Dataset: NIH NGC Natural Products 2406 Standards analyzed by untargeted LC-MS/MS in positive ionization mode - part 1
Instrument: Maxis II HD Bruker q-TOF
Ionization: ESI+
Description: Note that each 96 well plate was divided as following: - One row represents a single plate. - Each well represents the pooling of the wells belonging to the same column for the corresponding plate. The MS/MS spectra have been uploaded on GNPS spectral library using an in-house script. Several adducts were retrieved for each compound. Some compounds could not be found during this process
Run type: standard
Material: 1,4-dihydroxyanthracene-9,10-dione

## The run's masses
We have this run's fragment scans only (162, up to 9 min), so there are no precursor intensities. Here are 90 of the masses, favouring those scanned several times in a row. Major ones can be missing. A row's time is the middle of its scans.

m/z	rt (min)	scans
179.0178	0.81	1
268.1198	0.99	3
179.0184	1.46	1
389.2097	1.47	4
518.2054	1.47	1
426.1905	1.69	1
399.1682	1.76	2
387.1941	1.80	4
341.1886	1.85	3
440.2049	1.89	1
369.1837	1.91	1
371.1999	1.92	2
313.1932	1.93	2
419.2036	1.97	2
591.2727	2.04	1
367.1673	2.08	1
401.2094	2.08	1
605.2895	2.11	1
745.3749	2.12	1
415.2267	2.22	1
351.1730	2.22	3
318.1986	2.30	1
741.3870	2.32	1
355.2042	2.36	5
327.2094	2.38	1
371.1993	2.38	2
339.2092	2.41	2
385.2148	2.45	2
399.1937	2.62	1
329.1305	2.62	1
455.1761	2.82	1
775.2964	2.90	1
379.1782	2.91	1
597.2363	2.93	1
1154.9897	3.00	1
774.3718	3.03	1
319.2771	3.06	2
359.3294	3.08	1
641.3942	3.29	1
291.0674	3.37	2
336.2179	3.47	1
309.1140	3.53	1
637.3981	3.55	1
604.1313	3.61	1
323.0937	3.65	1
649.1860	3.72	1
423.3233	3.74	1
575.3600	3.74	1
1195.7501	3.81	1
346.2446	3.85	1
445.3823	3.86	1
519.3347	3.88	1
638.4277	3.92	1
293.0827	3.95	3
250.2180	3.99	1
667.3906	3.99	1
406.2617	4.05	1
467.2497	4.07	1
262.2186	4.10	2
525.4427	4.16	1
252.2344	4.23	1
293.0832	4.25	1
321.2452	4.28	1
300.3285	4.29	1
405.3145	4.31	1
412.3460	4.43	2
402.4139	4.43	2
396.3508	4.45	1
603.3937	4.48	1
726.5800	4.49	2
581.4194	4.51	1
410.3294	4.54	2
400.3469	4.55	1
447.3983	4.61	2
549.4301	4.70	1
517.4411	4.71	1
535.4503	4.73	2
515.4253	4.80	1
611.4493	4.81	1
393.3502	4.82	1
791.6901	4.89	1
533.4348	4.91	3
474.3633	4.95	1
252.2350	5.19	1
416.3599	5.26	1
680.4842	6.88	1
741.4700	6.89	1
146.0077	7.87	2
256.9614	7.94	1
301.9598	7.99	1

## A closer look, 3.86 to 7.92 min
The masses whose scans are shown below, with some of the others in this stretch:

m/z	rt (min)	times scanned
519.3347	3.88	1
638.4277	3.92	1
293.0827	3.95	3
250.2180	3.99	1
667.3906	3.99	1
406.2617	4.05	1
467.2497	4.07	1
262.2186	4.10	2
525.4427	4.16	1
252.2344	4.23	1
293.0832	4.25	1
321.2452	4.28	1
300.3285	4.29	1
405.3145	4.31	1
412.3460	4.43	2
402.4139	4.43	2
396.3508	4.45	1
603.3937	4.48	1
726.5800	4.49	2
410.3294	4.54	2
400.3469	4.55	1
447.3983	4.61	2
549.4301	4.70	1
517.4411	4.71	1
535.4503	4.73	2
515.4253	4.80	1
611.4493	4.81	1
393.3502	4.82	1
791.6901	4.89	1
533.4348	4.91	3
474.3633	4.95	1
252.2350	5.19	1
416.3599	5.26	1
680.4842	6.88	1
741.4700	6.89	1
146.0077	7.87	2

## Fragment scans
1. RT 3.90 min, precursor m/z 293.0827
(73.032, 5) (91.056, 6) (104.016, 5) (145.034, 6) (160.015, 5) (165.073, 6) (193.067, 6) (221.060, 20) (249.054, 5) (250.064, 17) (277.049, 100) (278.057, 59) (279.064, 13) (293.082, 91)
[M+H]+ of C18H12O4; probably karanjin, COc1c(-c2ccccc2)oc2c(ccc3occc32)c1=O or a near isomer. Likely class: Flavonoids.
Candidates for C18H12O4 [M+H]+, with the chance of each: karanjin, COc1c(-c2ccccc2)oc2c(ccc3occc32)c1=O, p=50%; 7-methoxy-8-phenylfuro[3,2-h]chromen-6-one, COc1c(-c2ccccc2)oc2c(ccc3ccoc32)c1=O, p=13%; Ponganone XI, COc1c(-c2ccccc2)oc2cc3occc3cc2c1=O, p=9%; CCc1c(C2=C=CC=C2)oc2c(cc(O)c3occc32)c1=O (in silico), p=4%; none of these, p=24%
Peak assignments: m/z 293.082 C18H13O4+ precursor; m/z 279.064 C17H11O4+; m/z 277.049 C17H9O4+; m/z 249.054 C16H9O3+; m/z 221.060 C15H9O2+; m/z 193.067 C14H9O+

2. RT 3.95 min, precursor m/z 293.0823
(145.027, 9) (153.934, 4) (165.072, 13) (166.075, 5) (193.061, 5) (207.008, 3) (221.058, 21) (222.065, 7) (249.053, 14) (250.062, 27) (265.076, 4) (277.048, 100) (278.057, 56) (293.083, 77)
[M+H]+ of C18H12O4; a weak lead is karanjin, COc1c(-c2ccccc2)oc2c(ccc3occc32)c1=O or something close to it.
Candidates for C18H12O4 [M+H]+, with the chance of each: karanjin, COc1c(-c2ccccc2)oc2c(ccc3occc32)c1=O, p=48%; 7-methoxy-8-phenylfuro[3,2-h]chromen-6-one, COc1c(-c2ccccc2)oc2c(ccc3ccoc32)c1=O, p=13%; Ponganone XI, COc1c(-c2ccccc2)oc2cc3occc3cc2c1=O, p=9%; CCc1c(C2=C=CC=C2)oc2c(cc(O)c3occc32)c1=O (in silico), p=4%; none of these, p=26%
Peak assignments: m/z 293.083 C18H13O4+ precursor; m/z 277.048 C17H9O4+; m/z 249.053 C16H9O3+; m/z 221.058 C15H9O2+; m/z 145.027 C9H5O2+

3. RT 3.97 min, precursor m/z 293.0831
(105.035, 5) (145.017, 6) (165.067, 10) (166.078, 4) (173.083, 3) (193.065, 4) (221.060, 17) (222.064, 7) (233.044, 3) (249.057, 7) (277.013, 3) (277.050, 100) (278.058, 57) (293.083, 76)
[M+H]+ of C18H12O4; probably karanjin, COc1c(-c2ccccc2)oc2c(ccc3occc32)c1=O or a near isomer.
Candidates for C18H12O4 [M+H]+, with the chance of each: karanjin, COc1c(-c2ccccc2)oc2c(ccc3occc32)c1=O, p=49%; 7-methoxy-8-phenylfuro[3,2-h]chromen-6-one, COc1c(-c2ccccc2)oc2c(ccc3ccoc32)c1=O, p=13%; Ponganone XI, COc1c(-c2ccccc2)oc2cc3occc3cc2c1=O, p=9%; CCc1c(C2=C=CC=C2)oc2c(cc(O)c3occc32)c1=O (in silico), p=4%; none of these, p=25%
Peak assignments: m/z 293.083 C18H13O4+ precursor; m/z 277.050 C17H9O4+; m/z 249.057 C16H9O3+; m/z 221.060 C15H9O2+; m/z 193.065 C14H9O+; m/z 105.035 C7H5O+

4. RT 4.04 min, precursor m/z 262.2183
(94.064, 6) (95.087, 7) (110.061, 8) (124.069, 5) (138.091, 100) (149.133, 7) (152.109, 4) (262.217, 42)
A weak lead: FA 12:3 amide of piperidine, C17H27NO, [M+H]+. A better scan would help confirm this.
Peak assignments: m/z 262.217 C17H28NO+ precursor; m/z 152.109 C9H14NO+; m/z 149.133 C11H17+; m/z 138.091 C8H12NO+; m/z 110.061 C6H8NO+; m/z 95.087 C7H11+; m/z 94.064 C6H8N+

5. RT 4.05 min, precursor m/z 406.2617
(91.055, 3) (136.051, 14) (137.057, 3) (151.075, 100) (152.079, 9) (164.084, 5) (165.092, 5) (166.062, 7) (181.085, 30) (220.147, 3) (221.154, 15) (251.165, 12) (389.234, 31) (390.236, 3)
[M+NH4]+ of C23H32O5, probably COc1ccc(CC(C)C(C)Cc2cc(OC)c(OC)c(OC)c2)cc1OC. Likely class: Dibenzylbutane lignans.
Candidates for C23H32O5 [M+NH4]+, with the chance of each: COc1ccc(CC(C)C(C)Cc2cc(OC)c(OC)c(OC)c2)cc1OC, p=74%; none of these, p=26%
Peak assignments: m/z 389.234 C23H33O5+; m/z 251.165 C15H23O3+ (piece *CC(C)C(C)Cc1cc(OC)c(OC)c(OC)c1); m/z 221.154 C14H21O2+ (piece *CC(C)C(C)Cc1ccc(OC)c(OC)c1); m/z 181.085 C10H13O3+ (piece *Cc1cc(OC)c(OC)c(OC)c1); m/z 165.092 C10H13O2+; m/z 151.075 C9H11O2+ (piece *Cc1ccc(OC)c(OC)c1)

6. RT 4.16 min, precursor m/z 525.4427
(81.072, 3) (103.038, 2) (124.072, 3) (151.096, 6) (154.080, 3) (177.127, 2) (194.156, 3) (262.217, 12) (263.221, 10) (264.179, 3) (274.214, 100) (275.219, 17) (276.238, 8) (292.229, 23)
Composition C32H58N2NaO2+; not identified further.
Peak assignments: m/z 292.229 C18H30NO2+; m/z 262.217 C17H28NO+

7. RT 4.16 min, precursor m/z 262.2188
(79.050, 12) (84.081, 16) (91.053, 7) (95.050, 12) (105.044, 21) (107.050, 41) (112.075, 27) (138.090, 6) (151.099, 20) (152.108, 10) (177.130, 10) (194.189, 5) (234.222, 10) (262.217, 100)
A weak lead: FA 12:3 amide of piperidine, C17H27NO, [M+H]+.
Peak assignments: m/z 262.217 C17H28NO+ precursor; m/z 234.222 C16H28N+; m/z 194.189 C13H24N+; m/z 152.108 C9H14NO+; m/z 138.090 C8H12NO+; m/z 112.075 C6H10NO+; m/z 107.050 C7H7O+; m/z 95.050 C6H7O+; m/z 91.053 C7H7+; m/z 84.081 C5H10N+

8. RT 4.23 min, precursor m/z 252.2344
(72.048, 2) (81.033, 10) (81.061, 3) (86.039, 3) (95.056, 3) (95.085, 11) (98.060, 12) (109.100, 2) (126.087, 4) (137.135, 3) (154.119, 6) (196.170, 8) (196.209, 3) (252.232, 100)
Likely the lipid FA 12:2 amide of isobutylamine (C16H29NO, [M+H]+).
Peak assignments: m/z 252.232 C16H30NO+ precursor; m/z 196.170 C12H22NO+; m/z 109.100 C8H13+; m/z 98.060 C5H8NO+; m/z 95.085 C7H11+; m/z 81.033 C5H5O+

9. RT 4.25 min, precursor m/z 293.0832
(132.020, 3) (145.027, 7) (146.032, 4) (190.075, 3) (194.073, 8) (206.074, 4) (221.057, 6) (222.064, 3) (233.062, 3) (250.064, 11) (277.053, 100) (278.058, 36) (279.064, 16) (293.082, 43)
Composition C18H13O4+; not identified further.

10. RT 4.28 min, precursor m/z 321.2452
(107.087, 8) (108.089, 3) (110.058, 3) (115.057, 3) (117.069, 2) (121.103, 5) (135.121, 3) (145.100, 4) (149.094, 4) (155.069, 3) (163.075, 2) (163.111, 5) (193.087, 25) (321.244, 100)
Best ion formula, uncertain: C20H33O3+.
Peak assignments: m/z 321.244 C20H33O3+ precursor; m/z 193.087 C11H13O3+; m/z 163.111 C11H15O+; m/z 163.075 C10H11O2+; m/z 155.069 C8H11O3+; m/z 149.094 C10H13O+; m/z 145.100 C11H13+; m/z 121.103 C9H13+; m/z 117.069 C9H9+; m/z 107.087 C8H11+

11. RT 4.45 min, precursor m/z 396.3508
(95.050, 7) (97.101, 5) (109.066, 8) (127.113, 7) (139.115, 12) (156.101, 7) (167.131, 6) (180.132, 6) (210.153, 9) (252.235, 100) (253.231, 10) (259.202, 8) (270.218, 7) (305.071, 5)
Composition C24H46NO3+; not identified further.
Peak assignments: m/z 252.235 C16H30NO+; m/z 156.101 C8H14NO2+; m/z 127.113 C8H15O+; m/z 109.066 C7H9O+; m/z 97.101 C7H13+; m/z 95.050 C6H7O+

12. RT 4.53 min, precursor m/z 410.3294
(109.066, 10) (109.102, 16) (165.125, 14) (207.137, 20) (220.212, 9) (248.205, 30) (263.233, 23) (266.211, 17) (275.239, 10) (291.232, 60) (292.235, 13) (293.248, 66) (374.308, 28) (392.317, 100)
Best ion formula, uncertain: C24H44NO4+.
Peak assignments: m/z 392.317 C24H42NO3+; m/z 374.308 C24H40NO2+; m/z 293.248 C19H33O2+; m/z 291.232 C19H31O2+; m/z 275.239 C19H31O+; m/z 266.211 C16H28NO2+; m/z 207.137 C13H19O2+; m/z 109.102 C8H13+; m/z 109.066 C7H9O+

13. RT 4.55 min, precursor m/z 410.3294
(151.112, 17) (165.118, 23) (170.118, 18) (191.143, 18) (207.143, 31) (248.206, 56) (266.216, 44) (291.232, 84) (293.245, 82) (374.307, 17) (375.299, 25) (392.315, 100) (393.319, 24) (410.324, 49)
Best ion formula, uncertain: C24H44NO4+.
Peak assignments: m/z 410.324 C24H44NO4+ precursor; m/z 392.315 C24H42NO3+; m/z 374.307 C24H40NO2+; m/z 293.245 C19H33O2+; m/z 291.232 C19H31O2+; m/z 191.143 C13H19O+; m/z 170.118 C9H16NO2+; m/z 151.112 C10H15O+

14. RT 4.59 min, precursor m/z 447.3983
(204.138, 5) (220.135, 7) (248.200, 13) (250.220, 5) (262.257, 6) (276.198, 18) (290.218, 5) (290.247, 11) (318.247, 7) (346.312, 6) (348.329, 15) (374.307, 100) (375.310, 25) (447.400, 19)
Best ion formula, uncertain: C28H51N2O2+.
Peak assignments: m/z 374.307 C24H40NO2+; m/z 348.329 C23H42NO+; m/z 346.312 C23H40NO+; m/z 290.247 C19H32NO+; m/z 276.198 C17H26NO2+; m/z 248.200 C16H26NO+; m/z 220.135 C13H18NO2+; m/z 204.138 C13H18NO+

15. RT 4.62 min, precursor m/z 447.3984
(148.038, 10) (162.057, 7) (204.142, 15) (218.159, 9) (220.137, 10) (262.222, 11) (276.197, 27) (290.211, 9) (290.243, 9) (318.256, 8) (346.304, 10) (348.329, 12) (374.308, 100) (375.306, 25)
Best ion formula, uncertain: C28H51N2O2+. A better scan would help confirm this.
Peak assignments: m/z 374.308 C24H40NO2+; m/z 348.329 C23H42NO+; m/z 290.211 C18H28NO2+; m/z 276.197 C17H26NO2+; m/z 148.038 C8H6NO2+

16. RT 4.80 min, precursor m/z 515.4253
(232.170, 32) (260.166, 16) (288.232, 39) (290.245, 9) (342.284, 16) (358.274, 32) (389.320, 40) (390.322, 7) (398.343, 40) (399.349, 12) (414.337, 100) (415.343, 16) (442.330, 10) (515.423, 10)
Ion C32H55N2O3+, likely [M+H]+ of C32H54N2O3; structure open.
Peak assignments: m/z 515.423 C32H55N2O3+ precursor; m/z 442.330 C28H44NO3+; m/z 414.337 C27H44NO2+; m/z 398.343 C27H44NO+; m/z 358.274 C23H36NO2+; m/z 290.245 C19H32NO+; m/z 288.232 C19H30NO+; m/z 260.166 C16H22NO2+; m/z 232.170 C15H22NO+

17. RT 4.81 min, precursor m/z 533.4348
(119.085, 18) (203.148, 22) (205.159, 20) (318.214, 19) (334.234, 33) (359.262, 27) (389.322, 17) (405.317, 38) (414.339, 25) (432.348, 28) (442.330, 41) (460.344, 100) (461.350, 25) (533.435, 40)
Best ion formula, uncertain: C32H57N2O4+. This ion alone may not settle the call.
Peak assignments: m/z 533.435 C32H57N2O4+ precursor; m/z 460.344 C28H46NO4+; m/z 432.348 C27H46NO3+; m/z 414.339 C27H44NO2+; m/z 405.317 C29H41O+; m/z 389.322 C29H41+; m/z 359.262 C23H35O3+; m/z 334.234 C20H32NO3+; m/z 205.159 C14H21O+; m/z 119.085 C9H11+

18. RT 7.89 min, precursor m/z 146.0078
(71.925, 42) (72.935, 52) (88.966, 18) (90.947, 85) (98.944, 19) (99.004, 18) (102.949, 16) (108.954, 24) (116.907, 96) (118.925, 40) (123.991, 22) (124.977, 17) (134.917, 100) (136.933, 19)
Likely inorganic or metal-containing ion. A better scan would help confirm this.

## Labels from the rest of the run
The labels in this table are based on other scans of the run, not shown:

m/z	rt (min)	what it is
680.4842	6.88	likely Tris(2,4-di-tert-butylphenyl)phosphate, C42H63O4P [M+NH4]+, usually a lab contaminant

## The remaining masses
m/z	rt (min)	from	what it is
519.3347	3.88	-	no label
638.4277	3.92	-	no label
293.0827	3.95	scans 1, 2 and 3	likely karanjin or an isomer, C18H12O4 [M+H]+
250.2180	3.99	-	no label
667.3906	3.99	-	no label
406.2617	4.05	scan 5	likely COc1ccc(CC(C)C(C)Cc2cc(OC)c(OC)c(OC)c2)cc1OC, C23H32O5 [M+NH4]+
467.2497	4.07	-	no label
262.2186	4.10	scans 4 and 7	tentatively FA 12:3 amide of piperidine, C17H27NO [M+H]+
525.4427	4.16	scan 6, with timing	probably [2M+Na]+ of the molecule that gives 252.2344 (likely FA 12:2 amide of isobutylamine)
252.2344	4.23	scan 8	likely FA 12:2 amide of isobutylamine, C16H29NO [M+H]+
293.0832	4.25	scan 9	probably C18H13O4+
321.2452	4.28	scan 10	tentatively C20H33O3+
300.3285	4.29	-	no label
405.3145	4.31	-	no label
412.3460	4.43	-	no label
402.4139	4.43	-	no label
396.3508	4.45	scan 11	C24H46NO3+
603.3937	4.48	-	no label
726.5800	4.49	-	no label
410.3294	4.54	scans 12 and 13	tentatively C24H44NO4+
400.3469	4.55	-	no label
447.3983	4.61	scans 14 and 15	tentatively C28H51N2O2+
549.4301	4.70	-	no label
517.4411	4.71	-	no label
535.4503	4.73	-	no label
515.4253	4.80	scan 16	probably C32H54N2O3 [M+H]+
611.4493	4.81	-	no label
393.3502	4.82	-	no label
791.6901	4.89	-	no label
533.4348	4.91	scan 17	tentatively C32H57N2O4+
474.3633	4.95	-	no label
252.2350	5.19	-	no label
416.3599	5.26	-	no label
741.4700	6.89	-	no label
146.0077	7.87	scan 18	probably an inorganic or metal-containing ion

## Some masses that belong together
- At 4.23 min, 2 masses probably come from one molecule, likely FA 12:2 amide of isobutylamine (C16H29NO): 252.2344 [M+H]+ and 525.4427 [2M+Na]+.